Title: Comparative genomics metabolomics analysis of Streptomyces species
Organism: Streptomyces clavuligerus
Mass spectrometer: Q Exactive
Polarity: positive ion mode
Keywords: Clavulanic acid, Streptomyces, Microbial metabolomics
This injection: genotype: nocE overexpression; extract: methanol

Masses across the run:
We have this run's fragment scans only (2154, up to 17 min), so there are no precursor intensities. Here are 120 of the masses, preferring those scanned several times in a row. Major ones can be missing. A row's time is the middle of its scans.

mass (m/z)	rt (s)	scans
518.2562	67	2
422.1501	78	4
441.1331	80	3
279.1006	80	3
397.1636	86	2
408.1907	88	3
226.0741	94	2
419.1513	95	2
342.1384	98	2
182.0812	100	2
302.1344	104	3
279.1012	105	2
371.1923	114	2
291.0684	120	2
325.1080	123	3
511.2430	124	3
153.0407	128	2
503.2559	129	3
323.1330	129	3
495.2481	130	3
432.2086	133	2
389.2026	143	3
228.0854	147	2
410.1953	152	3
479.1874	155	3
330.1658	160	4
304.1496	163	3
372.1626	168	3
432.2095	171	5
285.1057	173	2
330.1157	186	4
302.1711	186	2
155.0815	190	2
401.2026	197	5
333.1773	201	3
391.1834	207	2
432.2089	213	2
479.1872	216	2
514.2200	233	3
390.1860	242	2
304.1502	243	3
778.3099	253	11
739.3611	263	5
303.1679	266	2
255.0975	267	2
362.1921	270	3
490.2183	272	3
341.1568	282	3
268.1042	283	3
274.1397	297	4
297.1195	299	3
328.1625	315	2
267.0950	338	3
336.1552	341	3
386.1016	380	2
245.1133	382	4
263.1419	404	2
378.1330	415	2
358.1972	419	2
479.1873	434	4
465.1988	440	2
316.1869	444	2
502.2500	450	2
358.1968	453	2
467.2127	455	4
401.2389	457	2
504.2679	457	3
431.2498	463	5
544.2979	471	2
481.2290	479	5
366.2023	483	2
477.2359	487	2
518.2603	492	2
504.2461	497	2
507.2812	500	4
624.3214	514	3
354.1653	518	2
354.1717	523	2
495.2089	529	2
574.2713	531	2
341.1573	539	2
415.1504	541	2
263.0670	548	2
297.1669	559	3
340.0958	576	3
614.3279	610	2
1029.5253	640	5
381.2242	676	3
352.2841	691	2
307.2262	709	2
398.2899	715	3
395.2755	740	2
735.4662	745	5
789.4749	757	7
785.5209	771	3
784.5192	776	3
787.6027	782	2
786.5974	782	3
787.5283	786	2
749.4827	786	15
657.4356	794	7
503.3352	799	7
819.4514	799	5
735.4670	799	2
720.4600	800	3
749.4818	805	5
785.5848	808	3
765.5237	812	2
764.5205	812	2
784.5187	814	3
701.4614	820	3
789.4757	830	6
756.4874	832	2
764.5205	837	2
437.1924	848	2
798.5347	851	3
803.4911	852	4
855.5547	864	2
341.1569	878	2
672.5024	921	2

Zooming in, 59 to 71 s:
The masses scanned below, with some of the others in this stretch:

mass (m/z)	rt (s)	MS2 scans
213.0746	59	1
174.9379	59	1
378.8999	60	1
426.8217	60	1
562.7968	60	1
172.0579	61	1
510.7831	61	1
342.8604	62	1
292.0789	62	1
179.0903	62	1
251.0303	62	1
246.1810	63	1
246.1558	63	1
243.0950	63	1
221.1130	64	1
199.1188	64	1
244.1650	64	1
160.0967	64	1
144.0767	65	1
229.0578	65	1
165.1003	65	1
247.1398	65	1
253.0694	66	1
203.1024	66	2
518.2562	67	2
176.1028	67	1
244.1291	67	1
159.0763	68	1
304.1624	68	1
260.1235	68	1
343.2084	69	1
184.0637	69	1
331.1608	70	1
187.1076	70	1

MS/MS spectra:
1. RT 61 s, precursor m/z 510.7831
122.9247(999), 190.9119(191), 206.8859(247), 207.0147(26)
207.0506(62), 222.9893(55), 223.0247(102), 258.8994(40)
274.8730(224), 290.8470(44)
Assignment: Likely inorganic or metal-containing ion. Estimated probability 0.80.

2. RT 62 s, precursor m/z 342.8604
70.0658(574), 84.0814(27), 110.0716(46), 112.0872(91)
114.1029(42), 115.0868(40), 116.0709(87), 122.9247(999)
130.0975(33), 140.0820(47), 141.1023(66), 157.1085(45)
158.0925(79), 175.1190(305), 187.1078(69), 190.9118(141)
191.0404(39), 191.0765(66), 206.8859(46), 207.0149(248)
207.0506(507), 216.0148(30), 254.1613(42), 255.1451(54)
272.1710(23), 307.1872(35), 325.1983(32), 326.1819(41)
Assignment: By mass alone: 141.1023 C7H13N2O+, 116.0709 C5H10NO2+, 112.0872 C5H10N3+, 70.0658 C4H8N+. Commonly read as 70.0658 (proline immonium), though other structures fit. No formula scored well. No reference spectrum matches.

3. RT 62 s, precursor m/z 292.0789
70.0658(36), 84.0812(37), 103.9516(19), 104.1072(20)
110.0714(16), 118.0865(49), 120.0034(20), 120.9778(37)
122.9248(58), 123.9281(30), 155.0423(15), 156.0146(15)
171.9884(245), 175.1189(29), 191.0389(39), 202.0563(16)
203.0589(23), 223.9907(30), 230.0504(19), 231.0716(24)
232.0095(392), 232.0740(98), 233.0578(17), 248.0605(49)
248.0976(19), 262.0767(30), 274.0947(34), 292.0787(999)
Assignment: By mass alone: 118.0865 C5H12NO2+, 104.1072 C5H14NO+, 84.0812 C5H10N+, 70.0658 C4H8N+. No formula scored well. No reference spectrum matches.

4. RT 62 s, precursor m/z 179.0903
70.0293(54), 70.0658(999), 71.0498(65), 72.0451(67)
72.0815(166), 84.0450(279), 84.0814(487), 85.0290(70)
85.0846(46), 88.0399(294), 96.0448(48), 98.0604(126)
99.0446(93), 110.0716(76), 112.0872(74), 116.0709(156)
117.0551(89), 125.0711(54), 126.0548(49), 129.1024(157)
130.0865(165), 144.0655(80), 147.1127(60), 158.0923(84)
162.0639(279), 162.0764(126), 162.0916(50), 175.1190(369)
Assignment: Mass differences fit NH3 to 162.0639. Ion formula probably C6H12N4NaO+. Another ion of the same compound would help confirm this. Estimated probability 0.87.

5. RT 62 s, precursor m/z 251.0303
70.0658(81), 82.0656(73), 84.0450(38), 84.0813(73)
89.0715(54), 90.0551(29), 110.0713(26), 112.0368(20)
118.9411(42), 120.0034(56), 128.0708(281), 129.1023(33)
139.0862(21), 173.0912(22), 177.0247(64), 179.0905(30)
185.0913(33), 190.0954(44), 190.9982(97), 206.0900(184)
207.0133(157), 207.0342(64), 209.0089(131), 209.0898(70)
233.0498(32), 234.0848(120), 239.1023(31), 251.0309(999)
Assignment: No formula scored well. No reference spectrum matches.

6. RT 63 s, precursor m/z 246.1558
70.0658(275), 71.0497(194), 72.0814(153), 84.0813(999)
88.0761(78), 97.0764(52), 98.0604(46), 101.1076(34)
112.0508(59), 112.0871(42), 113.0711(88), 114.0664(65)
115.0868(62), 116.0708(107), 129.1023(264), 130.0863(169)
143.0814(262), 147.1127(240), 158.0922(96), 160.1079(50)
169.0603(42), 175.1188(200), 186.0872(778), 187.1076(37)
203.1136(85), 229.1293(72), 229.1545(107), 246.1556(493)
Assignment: Likely formula C9H19N5O3 ([M+H]+, ion C9H20N5O3+). This scan alone may not settle the call. Estimated probability 0.82.
Structure candidates for C9H19N5O3 [M+H]+, most likely first:
- alanylarginine, CC(N)C(=O)NC(CCCN=C(N)N)C(=O)O (18%)
- Arginylalanine, CC(NC(=O)C(N)CCCNC(=N)N)C(=O)O (11%)
- none of these (71%)

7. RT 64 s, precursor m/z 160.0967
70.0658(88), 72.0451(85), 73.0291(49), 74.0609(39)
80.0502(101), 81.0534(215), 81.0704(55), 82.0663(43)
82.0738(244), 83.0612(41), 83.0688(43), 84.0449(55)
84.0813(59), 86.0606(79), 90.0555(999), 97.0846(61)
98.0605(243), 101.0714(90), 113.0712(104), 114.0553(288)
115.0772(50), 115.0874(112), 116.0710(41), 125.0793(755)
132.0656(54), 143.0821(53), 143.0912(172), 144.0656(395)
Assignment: Mass differences fit C2H6O to 114.0553. Likely formula C7H13NO3 ([M+H]+, ion C7H14NO3+). Estimated probability 0.82.

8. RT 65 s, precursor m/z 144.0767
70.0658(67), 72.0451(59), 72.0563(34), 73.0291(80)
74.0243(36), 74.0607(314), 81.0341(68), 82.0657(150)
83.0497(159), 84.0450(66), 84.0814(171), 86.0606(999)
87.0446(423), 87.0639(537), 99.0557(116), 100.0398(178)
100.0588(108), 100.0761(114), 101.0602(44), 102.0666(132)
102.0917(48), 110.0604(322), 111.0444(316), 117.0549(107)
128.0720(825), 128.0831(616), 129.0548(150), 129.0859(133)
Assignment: Mass differences fit C2H2O to 102.0666, CH3NO to 99.0557. Likely formula C5H9N3O2 ([M+H]+, ion C5H10N3O2+).

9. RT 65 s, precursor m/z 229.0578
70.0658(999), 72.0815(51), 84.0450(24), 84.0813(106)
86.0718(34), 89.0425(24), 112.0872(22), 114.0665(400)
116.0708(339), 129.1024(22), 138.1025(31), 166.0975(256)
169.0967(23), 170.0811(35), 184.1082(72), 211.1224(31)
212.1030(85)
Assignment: By mass alone: 116.0708 C5H10NO2+, 114.0665 C4H8N3O+, 72.0815 C4H10N+, 70.0658 C4H8N+. Commonly read as 70.0658 (proline immonium), though other structures fit. No formula scored well. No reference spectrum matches.

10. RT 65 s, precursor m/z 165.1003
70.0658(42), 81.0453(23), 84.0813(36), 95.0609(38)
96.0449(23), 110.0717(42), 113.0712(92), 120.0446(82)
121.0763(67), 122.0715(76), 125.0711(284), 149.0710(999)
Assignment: By mass alone: 122.0715 C6H8N3+, 121.0763 C7H9N2+, 113.0712 C5H9N2O+. No formula scored well. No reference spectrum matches.

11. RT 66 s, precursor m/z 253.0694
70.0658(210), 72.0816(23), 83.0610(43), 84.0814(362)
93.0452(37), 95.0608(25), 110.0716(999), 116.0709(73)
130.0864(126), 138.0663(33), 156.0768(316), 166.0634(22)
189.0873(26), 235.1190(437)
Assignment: By mass alone: 156.0768 C6H10N3O2+, 116.0709 C5H10NO2+, 110.0716 C5H8N3+, 70.0658 C4H8N+. Commonly read as 110.0716 (histidine immonium), 70.0658 (proline immonium), though other structures fit. No formula scored well. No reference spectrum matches.

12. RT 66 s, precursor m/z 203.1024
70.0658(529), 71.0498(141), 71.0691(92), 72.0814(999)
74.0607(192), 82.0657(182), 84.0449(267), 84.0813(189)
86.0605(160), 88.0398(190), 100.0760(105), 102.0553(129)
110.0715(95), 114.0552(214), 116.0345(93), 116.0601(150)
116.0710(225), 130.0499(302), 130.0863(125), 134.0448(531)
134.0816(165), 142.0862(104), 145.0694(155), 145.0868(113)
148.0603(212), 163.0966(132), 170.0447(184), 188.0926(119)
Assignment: Mass differences fit C5H7NO3 to 74.0607. Assigned product ions: 134.0448 C4H8NO4+, 72.0814 C4H10N+, 70.0658 C4H8N+. Likely formula C8H14N2O4 ([M+H]+, ion C8H15N2O4+). Estimated probability 0.79.

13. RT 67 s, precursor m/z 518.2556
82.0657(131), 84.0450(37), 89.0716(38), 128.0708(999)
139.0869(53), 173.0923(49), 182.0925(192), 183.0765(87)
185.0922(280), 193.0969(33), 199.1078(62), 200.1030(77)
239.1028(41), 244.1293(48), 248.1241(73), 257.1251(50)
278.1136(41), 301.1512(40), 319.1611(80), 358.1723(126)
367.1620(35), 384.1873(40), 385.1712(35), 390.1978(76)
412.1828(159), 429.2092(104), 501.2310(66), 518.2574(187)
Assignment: By mass alone: 139.0869 C7H11N2O+, 128.0708 C6H10NO2+, 82.0657 C5H8N+. Formula candidates: C19H40N3O13+, score 0.21. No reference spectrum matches.

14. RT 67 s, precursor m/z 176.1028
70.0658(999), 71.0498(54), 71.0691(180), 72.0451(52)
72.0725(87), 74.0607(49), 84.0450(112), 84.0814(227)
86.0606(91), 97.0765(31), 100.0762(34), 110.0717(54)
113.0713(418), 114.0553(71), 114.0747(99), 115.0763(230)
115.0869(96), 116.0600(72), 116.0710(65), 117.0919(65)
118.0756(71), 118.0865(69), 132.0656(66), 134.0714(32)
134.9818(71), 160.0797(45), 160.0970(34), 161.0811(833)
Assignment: Tentatively Citrulline, NC(=O)NCCCC(N)C(=O)O or a related isomer (C6H13N3O3, [M+H]+). Estimated probability 0.69. Likely class: Carboxylic acids and derivatives.
Structure candidates for C6H13N3O3 [M+H]+, most likely first:
- Citrulline, NC(=O)NCCCC(N)C(=O)O (26%)
- none of these (74%)

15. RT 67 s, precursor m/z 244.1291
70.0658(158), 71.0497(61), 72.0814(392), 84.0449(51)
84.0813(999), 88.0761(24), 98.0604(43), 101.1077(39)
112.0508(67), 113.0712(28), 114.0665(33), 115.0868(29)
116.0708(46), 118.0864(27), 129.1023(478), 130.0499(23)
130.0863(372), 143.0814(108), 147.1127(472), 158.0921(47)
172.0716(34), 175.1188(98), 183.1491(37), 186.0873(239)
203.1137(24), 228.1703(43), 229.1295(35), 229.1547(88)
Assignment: Assigned ions: 147.1127 C6H15N2O2+, 129.1023 C6H13N2O+, 84.0813 C5H10N+, 72.0814 C4H10N+. Likely formula C10H17N3O4 ([M+H]+, ion C10H18N3O4+). Estimated probability 0.72.

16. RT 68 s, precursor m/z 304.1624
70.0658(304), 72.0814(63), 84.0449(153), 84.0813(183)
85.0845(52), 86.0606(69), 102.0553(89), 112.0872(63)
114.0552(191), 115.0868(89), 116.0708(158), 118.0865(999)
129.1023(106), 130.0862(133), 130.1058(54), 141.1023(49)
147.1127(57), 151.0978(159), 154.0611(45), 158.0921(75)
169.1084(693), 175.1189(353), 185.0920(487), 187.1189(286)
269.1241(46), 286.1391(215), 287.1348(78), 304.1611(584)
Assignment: Ion formula probably C11H22N5O5+. This scan alone may not settle the call. Estimated probability 0.53.

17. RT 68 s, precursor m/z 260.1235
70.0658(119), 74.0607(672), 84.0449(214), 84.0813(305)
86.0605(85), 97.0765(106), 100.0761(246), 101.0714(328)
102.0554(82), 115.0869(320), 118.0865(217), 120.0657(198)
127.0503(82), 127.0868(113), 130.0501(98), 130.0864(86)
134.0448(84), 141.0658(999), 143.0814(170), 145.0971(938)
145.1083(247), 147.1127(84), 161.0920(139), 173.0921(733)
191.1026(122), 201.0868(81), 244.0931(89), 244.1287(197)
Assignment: By mass alone: 173.0921 C7H13N2O3+, 145.0971 C6H13N2O2+, 141.0658 C6H9N2O2+, 101.0714 C4H9N2O+, 74.0607 C3H8NO+. Formula candidates: C10H18N3O5+, score 0.13. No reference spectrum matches.

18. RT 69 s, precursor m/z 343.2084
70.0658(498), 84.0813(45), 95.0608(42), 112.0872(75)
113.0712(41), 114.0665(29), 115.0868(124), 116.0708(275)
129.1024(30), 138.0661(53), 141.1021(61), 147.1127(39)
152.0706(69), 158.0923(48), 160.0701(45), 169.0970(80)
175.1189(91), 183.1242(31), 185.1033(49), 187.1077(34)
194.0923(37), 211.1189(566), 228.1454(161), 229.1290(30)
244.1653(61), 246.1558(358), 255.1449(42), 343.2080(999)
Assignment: Fragments: 246.1558 C9H20N5O3+, 211.1189 C9H15N4O2+, 116.0708 C5H10NO2+, 70.0658 C4H8N+. Likely formula C14H26N6O4 ([M+H]+, ion C14H27N6O4+). Estimated probability 0.99. Likely class: Polypeptides.
Structure candidates for C14H26N6O4 [M+H]+, most likely first:
- Ala-Arg-Pro, CC(N)C(=O)NC(CCCN=C(N)N)C(=O)N1CCCC1C(=O)O (44%)
- none of these (56%)

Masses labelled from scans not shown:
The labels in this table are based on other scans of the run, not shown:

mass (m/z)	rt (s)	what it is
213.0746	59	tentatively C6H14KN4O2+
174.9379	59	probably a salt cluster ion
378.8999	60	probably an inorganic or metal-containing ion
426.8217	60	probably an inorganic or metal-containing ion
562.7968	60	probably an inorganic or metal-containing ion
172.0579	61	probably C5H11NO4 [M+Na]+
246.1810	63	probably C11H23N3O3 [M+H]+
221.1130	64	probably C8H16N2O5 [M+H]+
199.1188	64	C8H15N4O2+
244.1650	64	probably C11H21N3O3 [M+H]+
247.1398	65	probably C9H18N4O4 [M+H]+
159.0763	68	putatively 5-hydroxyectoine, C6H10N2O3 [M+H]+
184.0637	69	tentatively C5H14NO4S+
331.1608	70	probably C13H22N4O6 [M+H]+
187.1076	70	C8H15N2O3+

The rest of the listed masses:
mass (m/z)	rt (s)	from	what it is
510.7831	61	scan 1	probably an inorganic or metal-containing ion
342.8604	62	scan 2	unknown
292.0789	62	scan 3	unknown
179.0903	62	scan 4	tentatively C6H12N4NaO+
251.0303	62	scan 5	unknown
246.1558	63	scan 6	probably C9H19N5O3 [M+H]+
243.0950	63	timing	probably [M+Na]+ of the molecule that gives 221.1130 (C8H16N2O5)
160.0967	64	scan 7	probably C7H13NO3 [M+H]+
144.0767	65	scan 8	probably C5H9N3O2 [M+H]+
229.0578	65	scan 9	unknown
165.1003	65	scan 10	unknown
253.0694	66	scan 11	unknown
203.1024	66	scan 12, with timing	probably [M+H-H2O]+ of the molecule that gives 221.1130 (C8H16N2O5)
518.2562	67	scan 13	unknown
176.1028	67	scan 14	tentatively Citrulline or an isomer, C6H13N3O3 [M+H]+
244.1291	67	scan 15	probably C10H17N3O4 [M+H]+
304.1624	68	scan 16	tentatively C11H22N5O5+
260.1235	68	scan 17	unknown
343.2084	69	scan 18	probably C14H26N6O4 [M+H]+

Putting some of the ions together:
- At 64 s, 3 masses probably come from one molecule, C8H16N2O5: 221.1130 [M+H]+, 243.0950 [M+Na]+ and 203.1024 [M+H-H2O]+.